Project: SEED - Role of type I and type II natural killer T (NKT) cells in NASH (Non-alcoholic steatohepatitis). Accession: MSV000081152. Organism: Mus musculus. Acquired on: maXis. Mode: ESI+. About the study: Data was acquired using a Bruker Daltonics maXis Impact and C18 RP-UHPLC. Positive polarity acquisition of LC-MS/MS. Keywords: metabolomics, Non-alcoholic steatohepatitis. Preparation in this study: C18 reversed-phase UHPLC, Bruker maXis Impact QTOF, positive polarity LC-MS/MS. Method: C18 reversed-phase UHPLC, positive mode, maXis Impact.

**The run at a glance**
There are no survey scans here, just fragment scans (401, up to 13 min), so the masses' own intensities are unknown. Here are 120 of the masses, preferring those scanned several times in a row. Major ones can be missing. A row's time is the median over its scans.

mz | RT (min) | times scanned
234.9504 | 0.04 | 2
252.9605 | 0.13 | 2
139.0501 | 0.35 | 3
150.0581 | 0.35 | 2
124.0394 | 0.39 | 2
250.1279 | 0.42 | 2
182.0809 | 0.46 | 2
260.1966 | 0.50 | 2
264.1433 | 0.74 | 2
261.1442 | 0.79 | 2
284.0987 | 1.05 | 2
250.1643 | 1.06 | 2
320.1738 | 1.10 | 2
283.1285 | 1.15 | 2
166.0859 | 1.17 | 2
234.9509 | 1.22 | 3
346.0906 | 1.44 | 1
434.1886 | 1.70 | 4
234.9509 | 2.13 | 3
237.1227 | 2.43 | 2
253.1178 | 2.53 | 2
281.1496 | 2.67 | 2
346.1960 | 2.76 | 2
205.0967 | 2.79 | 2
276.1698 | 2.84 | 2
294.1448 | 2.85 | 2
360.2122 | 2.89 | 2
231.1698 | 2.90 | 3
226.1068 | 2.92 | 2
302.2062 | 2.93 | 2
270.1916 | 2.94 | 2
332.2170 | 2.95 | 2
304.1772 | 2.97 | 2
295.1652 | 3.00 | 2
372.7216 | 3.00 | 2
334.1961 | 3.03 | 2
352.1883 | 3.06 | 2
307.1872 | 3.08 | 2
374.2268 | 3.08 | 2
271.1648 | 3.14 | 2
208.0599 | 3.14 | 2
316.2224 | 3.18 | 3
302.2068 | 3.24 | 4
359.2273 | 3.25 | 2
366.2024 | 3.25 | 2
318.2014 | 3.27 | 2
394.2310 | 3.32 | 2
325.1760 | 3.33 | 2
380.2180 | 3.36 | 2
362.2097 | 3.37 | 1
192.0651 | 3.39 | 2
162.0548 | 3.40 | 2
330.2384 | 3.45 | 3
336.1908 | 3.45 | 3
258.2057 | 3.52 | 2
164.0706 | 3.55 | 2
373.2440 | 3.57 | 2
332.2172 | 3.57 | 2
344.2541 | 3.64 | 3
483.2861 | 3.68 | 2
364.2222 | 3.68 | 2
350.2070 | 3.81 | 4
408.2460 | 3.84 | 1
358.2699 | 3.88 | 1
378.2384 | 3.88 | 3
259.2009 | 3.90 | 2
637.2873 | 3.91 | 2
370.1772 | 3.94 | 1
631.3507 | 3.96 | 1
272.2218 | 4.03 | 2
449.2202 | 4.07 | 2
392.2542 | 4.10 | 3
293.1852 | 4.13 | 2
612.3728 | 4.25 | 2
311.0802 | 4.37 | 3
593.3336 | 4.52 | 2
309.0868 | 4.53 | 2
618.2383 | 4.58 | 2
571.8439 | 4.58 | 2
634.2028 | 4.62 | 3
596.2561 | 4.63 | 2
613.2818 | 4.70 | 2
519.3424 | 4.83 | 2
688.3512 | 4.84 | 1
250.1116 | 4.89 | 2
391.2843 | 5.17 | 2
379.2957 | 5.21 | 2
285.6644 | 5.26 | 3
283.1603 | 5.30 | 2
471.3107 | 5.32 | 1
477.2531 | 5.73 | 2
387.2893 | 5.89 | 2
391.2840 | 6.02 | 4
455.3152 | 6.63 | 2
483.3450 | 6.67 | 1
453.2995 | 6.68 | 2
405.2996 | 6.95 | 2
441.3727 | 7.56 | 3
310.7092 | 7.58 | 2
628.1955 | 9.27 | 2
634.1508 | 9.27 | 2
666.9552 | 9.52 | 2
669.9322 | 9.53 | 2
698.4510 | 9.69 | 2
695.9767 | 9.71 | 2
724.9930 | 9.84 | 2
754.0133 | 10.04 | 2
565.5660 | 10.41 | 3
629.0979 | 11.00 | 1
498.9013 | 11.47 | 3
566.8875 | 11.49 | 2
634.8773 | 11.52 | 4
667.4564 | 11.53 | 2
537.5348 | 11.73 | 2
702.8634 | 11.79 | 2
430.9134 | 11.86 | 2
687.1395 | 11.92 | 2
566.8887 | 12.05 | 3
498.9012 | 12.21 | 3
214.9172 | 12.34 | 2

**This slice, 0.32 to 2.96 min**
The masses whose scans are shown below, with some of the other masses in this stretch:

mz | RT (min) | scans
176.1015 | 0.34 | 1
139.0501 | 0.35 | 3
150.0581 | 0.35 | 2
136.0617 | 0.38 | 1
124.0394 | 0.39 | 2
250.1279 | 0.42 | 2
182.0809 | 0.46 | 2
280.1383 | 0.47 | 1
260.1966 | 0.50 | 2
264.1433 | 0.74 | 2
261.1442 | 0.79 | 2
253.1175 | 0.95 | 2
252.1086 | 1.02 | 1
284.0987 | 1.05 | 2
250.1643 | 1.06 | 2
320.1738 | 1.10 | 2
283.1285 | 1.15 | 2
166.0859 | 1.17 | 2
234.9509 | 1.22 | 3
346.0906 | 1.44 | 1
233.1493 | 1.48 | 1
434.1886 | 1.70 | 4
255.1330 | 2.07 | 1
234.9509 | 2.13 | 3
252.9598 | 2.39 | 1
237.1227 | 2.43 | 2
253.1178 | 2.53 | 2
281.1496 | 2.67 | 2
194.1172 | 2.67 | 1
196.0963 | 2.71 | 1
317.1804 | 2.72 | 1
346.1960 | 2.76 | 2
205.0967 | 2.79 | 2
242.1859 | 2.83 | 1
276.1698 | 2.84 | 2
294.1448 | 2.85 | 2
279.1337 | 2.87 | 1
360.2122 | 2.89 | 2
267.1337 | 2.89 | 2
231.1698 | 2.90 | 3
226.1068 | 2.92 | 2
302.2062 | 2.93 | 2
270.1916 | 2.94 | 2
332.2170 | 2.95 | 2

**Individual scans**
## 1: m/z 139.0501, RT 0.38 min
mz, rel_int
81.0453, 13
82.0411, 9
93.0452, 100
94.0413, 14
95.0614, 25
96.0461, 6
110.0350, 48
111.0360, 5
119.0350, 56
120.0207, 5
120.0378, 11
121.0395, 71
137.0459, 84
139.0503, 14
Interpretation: Likely Urocanic acid, O=C(O)C=Cc1cnc[nH]1 (C6H6N2O2, [M+H]+).

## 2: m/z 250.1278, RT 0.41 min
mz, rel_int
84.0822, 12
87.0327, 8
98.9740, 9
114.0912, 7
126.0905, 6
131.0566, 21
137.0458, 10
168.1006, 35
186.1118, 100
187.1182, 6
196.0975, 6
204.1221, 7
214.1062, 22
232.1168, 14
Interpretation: Ion C10H20NO6+, likely [M+H]+ of C10H19NO6; structure open. A better scan would help confirm this. Estimated probability 0.88.
Peak assignments: 232.1168 = C10H18NO5+ (H2O lost); 204.1221 = C9H18NO4+ (CH2O2 lost); 196.0975 = C10H14NO3+ (3 H2O lost); 186.1118 = C9H16NO3+ (CH2O2 + H2O lost); 126.0905 = C7H12NO+ (C3H8O5 lost); 114.0912 = C6H12NO+ (C4H8O5 lost)

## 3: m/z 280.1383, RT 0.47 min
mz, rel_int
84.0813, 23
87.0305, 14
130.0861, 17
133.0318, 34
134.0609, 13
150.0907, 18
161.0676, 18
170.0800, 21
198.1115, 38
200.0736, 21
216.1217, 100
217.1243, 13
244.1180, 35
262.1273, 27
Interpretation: Composition C11H22NO7+; not identified further. A better scan would help confirm this.

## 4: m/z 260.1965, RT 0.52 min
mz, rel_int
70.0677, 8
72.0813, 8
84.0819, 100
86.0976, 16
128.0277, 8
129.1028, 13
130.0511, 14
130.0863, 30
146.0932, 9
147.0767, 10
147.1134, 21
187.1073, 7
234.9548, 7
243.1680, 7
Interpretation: Composition C12H26N3O3+; not identified further. A better scan would help confirm this.

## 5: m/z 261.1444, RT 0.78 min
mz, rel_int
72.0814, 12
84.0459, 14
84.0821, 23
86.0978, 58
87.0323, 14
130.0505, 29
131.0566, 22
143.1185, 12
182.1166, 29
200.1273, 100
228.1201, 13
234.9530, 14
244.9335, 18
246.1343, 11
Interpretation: Ion C11H21N2O5+, likely [M+H]+ of C11H20N2O5; structure open. A better scan would help confirm this. Estimated probability 0.91.
Peak assignments: 200.1273 = C10H18NO3+ (CH3NO2 lost); 182.1166 = C10H16NO2+ (CH5NO3 lost); 143.1185 = C7H15N2O+ (C4H6O4 lost); 130.0505 = C5H8NO3+ (C6H13NO2 lost); 72.0814 = C4H10N+ (C7H11NO5 lost)

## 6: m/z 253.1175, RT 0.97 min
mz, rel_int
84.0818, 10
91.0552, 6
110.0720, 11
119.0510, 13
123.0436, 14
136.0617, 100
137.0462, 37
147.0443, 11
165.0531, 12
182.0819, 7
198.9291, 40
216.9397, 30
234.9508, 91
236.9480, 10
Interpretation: Ion formula probably C12H17N2O4+. This spectrum alone may not be enough to confirm it.

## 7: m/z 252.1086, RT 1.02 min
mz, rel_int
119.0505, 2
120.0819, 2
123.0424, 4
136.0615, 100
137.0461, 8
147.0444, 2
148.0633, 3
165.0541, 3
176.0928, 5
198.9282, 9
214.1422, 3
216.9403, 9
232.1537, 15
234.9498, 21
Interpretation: Likely Deoxyadenosine, Nc1ncnc2c1ncn2C1CC(O)C(CO)O1 (C10H13N5O3, [M+H]+). Estimated probability 0.75.
Structure candidates for C10H13N5O3 [M+H]+, most likely first: Deoxyadenosine, Nc1ncnc2c1ncn2C1CC(O)C(CO)O1 75%; other 25%
Peak assignments: 176.0928 = C8H10N5+ (C2H4O3 lost); 137.0461 = C5H5N4O+ (C5H9NO2 lost); 136.0615 = C5H6N5+ protonated adenine

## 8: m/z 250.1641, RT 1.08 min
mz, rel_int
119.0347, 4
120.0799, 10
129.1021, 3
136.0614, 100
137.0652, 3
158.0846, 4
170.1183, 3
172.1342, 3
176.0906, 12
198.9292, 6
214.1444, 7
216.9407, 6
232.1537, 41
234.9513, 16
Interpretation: Ion formula probably C11H24NO5+. This spectrum alone may not be enough to confirm it.

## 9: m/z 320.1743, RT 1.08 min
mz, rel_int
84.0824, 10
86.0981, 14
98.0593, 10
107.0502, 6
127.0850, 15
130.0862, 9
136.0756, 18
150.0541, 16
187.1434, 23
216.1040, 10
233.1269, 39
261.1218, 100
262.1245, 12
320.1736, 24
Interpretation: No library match. No formula scored well. Low-mass fragments fit 136.0756 C8H10NO+, 130.0862 C6H12NO2+. Commonly read as 136.0756 (tyrosine immonium), though other structures fit.

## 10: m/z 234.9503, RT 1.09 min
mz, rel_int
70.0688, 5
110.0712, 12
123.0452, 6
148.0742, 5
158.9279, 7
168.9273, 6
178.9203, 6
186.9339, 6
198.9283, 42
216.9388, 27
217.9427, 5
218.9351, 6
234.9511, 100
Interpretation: Reads as inorganic or metal-containing ion. Estimated probability 0.80.

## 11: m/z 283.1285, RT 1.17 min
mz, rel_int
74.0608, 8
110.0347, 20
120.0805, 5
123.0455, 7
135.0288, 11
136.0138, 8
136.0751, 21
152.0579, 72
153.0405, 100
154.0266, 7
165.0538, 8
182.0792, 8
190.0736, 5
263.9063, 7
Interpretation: Ion formula probably C13H19N2O5+. This spectrum alone may not be enough to confirm it. Some main peaks are unassigned, so the spectrum may be mixed.

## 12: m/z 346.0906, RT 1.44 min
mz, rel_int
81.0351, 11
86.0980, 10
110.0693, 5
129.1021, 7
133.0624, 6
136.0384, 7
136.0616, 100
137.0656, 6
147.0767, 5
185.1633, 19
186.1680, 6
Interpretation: Tentatively COP(=O)(O)OC1CC(n2cnc3c(N)ncnc32)OC1CO or a related isomer (C11H16N5O6P, [M+H]+). A better scan would help confirm this. Estimated probability 0.50.
Structure candidates for C11H16N5O6P [M+H]+, most likely first: COP(=O)(O)OC1CC(n2cnc3c(N)ncnc32)OC1CO 33%; COP(=O)(O)OCC1OC(n2cnc3c(N)ncnc32)CC1O 5%; other 62%
Peak assignments: 147.0767 = C5H11N2O3+ (C6H6N3O3P lost); 136.0616 = C5H6N5+; 129.1021 = C6H13N2O+

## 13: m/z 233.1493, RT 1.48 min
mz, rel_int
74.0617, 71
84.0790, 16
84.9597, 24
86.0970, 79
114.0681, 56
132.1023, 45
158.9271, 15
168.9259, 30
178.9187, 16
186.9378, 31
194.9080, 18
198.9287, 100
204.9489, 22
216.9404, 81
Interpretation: Ion formula probably C10H21N2O4+. Some main peaks are unassigned, so the spectrum may be mixed.

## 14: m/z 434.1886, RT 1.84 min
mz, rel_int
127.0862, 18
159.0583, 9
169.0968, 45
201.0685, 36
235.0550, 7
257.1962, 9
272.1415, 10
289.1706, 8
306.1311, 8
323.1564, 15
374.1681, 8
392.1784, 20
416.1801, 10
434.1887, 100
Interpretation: Ion C17H32N5O4S2+, likely [M+H]+ of C17H31N5O4S2; structure open. Estimated probability 0.85. Likely class: Carboxylic acids and derivatives.
Peak assignments: 434.1887 = precursor; 416.1801 = C17H30N5O3S2+ (H2O lost); 392.1784 = C15H30N5O3S2+ (C2H2O lost); 374.1681 = C15H28N5O2S2+ (C2H4O2 lost); 323.1564 = C12H27N4O2S2+ (C5H5NO2 lost); 306.1311 = C12H24N3O2S2+ (C5H8N2O2 lost); 272.1415 = C12H22N3O2S+ (C5H10N2O2S lost); 257.1962 = C12H25N4O2+ (C5H7NO2S2 lost); 201.0685 = C8H13N2O2S+; 169.0968 = C8H13N2O2+; 159.0583 = C6H11N2OS+; 127.0862 = C6H11N2O+

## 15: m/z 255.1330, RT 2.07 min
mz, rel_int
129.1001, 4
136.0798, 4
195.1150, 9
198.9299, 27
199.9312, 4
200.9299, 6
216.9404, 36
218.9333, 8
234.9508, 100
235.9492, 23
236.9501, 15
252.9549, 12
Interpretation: Reads as inorganic or metal-containing ion. Estimated probability 0.80.

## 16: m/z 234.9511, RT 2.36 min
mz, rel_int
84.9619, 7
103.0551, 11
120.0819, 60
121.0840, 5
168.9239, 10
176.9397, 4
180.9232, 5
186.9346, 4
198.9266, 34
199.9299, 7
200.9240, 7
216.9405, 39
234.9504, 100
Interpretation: Reads as inorganic or metal-containing ion. Estimated probability 0.80.

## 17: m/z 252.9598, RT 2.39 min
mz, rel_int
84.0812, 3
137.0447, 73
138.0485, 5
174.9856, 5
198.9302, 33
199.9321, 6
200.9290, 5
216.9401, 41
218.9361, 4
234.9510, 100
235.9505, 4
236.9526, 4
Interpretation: Reads as inorganic or metal-containing ion. Estimated probability 0.80.

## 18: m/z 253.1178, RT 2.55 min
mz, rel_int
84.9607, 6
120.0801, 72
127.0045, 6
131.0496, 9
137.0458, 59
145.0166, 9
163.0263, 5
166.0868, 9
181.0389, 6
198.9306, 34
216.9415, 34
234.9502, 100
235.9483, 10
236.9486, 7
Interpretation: Ion formula probably C12H17N2O4+. Some main peaks are unassigned, so the spectrum may be mixed.

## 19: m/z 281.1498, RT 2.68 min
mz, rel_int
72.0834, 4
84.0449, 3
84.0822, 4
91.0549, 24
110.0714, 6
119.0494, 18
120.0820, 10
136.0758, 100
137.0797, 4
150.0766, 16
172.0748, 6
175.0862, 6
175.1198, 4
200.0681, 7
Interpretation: Tentatively Tyrosyl-Valine, CC(C)C(NC(=O)C(N)Cc1ccc(O)cc1)C(=O)O or a related isomer (C14H20N2O4, [M+H]+). Estimated probability 0.51. Likely class: Carboxylic acids and derivatives.
Peak assignments: 175.0862 = C10H11N2O+ (C4H10O3 lost); 172.0748 = C11H10NO+; 150.0766 = C5H12NO4+ (C9H9N lost); 136.0758 = C8H10NO+ (C6H11NO3 lost); 119.0494 = C8H7O+ (C6H14N2O3 lost); 91.0549 = C7H7+ (C7H14N2O4 lost)

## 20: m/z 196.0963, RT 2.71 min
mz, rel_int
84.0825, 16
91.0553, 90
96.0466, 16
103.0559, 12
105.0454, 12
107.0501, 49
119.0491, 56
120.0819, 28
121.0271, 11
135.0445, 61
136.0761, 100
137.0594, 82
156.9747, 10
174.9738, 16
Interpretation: Ion formula probably C10H14NO3+. This spectrum alone may not be enough to confirm it. Estimated probability 0.67.
Structure candidates for C10H13NO3 [M+H]+, most likely first: Tyrosine methyl ester, COC(=O)C(N)Cc1ccc(O)cc1 51%; other 49%
Peak assignments: 137.0594 = C8H9O2+ (C2H5NO lost); 136.0761 = C8H10NO+ (C2H4O2 lost); 135.0445 = C8H7O2+ (C2H7NO lost); 119.0491 = C8H7O+ (C2H7NO2 lost); 107.0501 = C7H7O+ (C3H7NO2 lost)

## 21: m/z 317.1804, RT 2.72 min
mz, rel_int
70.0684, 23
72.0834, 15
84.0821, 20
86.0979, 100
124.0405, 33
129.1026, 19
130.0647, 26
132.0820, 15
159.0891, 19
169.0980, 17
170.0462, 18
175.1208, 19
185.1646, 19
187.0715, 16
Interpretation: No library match. No formula scored well. Low-mass fragments fit 130.0647 C9H8N+, 129.1026 C6H13N2O+. Commonly read as 130.0647 (indole methylene), though other structures fit.

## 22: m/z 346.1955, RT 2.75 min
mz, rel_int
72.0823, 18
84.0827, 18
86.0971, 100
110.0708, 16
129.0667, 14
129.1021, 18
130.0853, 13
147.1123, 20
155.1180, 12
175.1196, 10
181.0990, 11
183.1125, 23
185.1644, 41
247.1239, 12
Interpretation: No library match. No formula scored well. Low-mass fragments fit 155.1180 C8H15N2O+, 147.1123 C6H15N2O2+, 129.1021 C6H13N2O+, 110.0708 C5H8N3+. Commonly read as 110.0708 (histidine immonium), though other structures fit.

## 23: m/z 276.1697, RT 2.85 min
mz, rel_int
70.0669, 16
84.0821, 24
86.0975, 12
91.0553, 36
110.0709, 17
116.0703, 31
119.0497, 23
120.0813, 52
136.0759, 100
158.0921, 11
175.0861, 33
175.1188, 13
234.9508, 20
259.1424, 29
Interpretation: Composition C15H22N3O2+; not identified further. A better scan would help confirm this. Estimated probability 0.97.
Structure candidates for C15H21N3O2 [M+H]+, most likely first: 3-(4-aminobutyl)-6-benzylpiperazine-2,5-dione, NCCCCC1NC(=O)C(Cc2ccccc2)NC1=O 37%; other 63%
Peak assignments: 175.0861 = C10H11N2O+ (C5H11NO lost); 158.0921 = C6H12N3O2+ (C9H10 lost); 136.0759 = C8H10NO+ (C7H12N2O lost); 119.0497 = C8H7O+ (C7H15N3O lost); 116.0703 = C5H10NO2+ (C10H12N2 lost); 110.0709 = C5H8N3+ (C10H14O2 lost)

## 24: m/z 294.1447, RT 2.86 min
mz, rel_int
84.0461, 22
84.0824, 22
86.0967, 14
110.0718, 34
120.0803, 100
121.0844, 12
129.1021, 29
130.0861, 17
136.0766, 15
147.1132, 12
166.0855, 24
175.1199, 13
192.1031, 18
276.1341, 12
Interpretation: Likely Gln-Phe, NC(=O)CCC(N)C(=O)NC(Cc1ccccc1)C(=O)O or a close isomer (C14H19N3O4, [M+H]+). Estimated probability 0.71. Likely class: Carboxylic acids and derivatives.
Peak assignments: 276.1341 = C14H18N3O3+ (H2O lost); 166.0855 = C9H12NO2+ (C5H8N2O2 lost); 147.1132 = C6H15N2O2+ (C8H5NO2 lost); 136.0766 = C8H10NO+ (C6H10N2O3 lost); 130.0861 = C6H12NO2+ (C8H8N2O2 lost); 129.1021 = C6H13N2O+ (C8H7NO3 lost); 110.0718 = C5H8N3+ (C9H12O4 lost); 86.0967 = C5H12N+

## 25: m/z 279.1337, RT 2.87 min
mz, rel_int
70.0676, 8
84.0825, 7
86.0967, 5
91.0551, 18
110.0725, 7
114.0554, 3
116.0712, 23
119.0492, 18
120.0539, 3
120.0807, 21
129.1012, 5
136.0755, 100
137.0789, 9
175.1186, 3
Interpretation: Tentatively tyrosyl-proline, NC(Cc1ccc(O)cc1)C(=O)N1CCCC1C(=O)O or a related isomer (C14H18N2O4, [M+H]+). Estimated probability 0.64. Likely class: Carboxylic acids and derivatives.
Peak assignments: 136.0755 = C8H10NO+ (C6H9NO3 lost); 129.1012 = C6H13N2O+ (C8H6O3 lost); 119.0492 = C8H7O+ (C6H12N2O3 lost); 116.0712 = C5H10NO2+ (C9H9NO2 lost); 91.0551 = C7H7+ (C7H12N2O4 lost); 86.0967 = C5H12N+ (C9H7NO4 lost)

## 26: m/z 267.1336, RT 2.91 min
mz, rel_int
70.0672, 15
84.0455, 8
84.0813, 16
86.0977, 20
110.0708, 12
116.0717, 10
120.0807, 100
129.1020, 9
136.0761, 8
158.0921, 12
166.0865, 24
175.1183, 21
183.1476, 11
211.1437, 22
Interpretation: Tentatively H-Thr-Phe-OH, CC(O)C(N)C(=O)NC(Cc1ccccc1)C(=O)O or a related isomer (C13H18N2O4, [M+H]+). Estimated probability 0.59. Likely class: Carboxylic acids and derivatives.
Structure candidates for C13H18N2O4 [M+H]+, most likely first: H-Thr-Phe-OH, CC(O)C(N)C(=O)NC(Cc1ccccc1)C(=O)O 24%; other 76%
Peak assignments: 211.1437 = C11H19N2O2+ (C2O2 lost); 166.0865 = C9H12NO2+ (C4H7NO2 lost); 136.0761 = C8H10NO+ (C5H9NO3 lost); 129.1020 = C6H13N2O+ (C7H6O3 lost); 84.0813 = C5H10N+ (C8H9NO4 lost)

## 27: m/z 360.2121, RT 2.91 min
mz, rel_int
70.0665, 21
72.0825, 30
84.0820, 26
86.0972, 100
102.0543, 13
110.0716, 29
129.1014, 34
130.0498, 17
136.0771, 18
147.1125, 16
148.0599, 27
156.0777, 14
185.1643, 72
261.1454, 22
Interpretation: Tentatively Leu-Val-Glu, CC(C)CC(N)C(=O)NC(C(=O)NC(CCC(=O)O)C(=O)O)C(C)C or a related isomer (C16H29N3O6, [M+H]+). A better scan would help confirm this. Estimated probability 0.51.
Structure candidates for C16H29N3O6 [M+H]+, most likely first: Leu-Val-Glu, CC(C)CC(N)C(=O)NC(C(=O)NC(CCC(=O)O)C(=O)O)C(C)C 7%; Ile-Val-Glu, CCC(C)C(N)C(=O)NC(C(=O)NC(CCC(=O)O)C(=O)O)C(C)C 6%; other 87%
Peak assignments: 261.1454 = C11H21N2O5+ (C5H9NO lost); 185.1643 = C10H21N2O+ (C6H9NO5 lost); 148.0599 = C5H10NO4+; 147.1125 = C6H15N2O2+; 130.0498 = C5H8NO3+; 129.1014 = C6H13N2O+; 110.0716 = C5H8N3+; 102.0543 = C4H8NO2+; 86.0972 = C5H12N+

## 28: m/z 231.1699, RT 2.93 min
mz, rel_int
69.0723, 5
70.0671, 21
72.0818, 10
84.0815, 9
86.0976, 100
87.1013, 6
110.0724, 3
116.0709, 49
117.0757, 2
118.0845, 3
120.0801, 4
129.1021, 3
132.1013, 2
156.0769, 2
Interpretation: Composition C11H23N2O3+; not identified further. A better scan would help confirm this.

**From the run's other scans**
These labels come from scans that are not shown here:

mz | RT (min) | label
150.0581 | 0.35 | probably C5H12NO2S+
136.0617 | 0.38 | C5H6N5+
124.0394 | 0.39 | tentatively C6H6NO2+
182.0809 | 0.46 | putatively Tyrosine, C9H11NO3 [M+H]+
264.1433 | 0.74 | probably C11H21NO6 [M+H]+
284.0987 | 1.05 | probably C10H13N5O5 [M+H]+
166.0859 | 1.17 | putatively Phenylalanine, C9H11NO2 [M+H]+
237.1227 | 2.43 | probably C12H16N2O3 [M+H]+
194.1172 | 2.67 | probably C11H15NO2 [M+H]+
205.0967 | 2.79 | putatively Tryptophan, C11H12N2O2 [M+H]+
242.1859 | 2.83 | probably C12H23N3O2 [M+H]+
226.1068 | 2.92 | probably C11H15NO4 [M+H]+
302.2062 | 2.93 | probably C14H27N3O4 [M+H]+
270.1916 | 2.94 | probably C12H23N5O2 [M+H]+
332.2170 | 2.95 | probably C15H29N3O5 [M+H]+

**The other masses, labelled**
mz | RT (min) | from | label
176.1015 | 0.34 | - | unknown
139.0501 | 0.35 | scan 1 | likely Urocanic acid, C6H6N2O2 [M+H]+
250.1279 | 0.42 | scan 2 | probably C10H19NO6 [M+H]+
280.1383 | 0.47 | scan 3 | probably C11H22NO7+
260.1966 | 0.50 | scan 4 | probably C12H26N3O3+
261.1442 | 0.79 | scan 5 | probably C11H20N2O5 [M+H]+
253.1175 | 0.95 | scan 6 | tentatively C12H17N2O4+
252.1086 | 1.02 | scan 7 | likely Deoxyadenosine, C10H13N5O3 [M+H]+
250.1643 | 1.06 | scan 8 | tentatively C11H24NO5+
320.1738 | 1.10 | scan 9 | unknown
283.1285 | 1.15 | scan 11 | tentatively C13H19N2O5+ (the spectrum may be mixed)
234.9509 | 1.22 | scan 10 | probably an inorganic or metal-containing ion
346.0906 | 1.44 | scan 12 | tentatively COP(=O)(O)OC1CC(n2cnc3c(N)ncnc32)OC1CO or an isomer, C11H16N5O6P [M+H]+
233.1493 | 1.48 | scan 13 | tentatively C10H21N2O4+ (the spectrum may be mixed)
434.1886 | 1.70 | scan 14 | probably C17H31N5O4S2 [M+H]+
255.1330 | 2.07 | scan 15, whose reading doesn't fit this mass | unknown
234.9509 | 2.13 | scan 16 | probably an inorganic or metal-containing ion
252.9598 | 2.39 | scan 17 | probably an inorganic or metal-containing ion
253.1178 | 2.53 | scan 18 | tentatively C12H17N2O4+ (the spectrum may be mixed)
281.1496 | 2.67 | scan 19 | tentatively Tyrosyl-Valine or an isomer, C14H20N2O4 [M+H]+
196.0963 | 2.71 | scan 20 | tentatively C10H14NO3+
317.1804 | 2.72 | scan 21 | unknown
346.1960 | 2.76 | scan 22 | unknown
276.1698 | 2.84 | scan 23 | probably C15H22N3O2+
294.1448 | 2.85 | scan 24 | likely Gln-Phe or an isomer, C14H19N3O4 [M+H]+
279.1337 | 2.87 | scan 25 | tentatively tyrosyl-proline or an isomer, C14H18N2O4 [M+H]+
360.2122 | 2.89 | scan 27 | tentatively Leu-Val-Glu or an isomer, C16H29N3O6 [M+H]+
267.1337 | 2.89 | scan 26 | tentatively H-Thr-Phe-OH or an isomer, C13H18N2O4 [M+H]+
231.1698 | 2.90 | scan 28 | probably C11H23N2O3+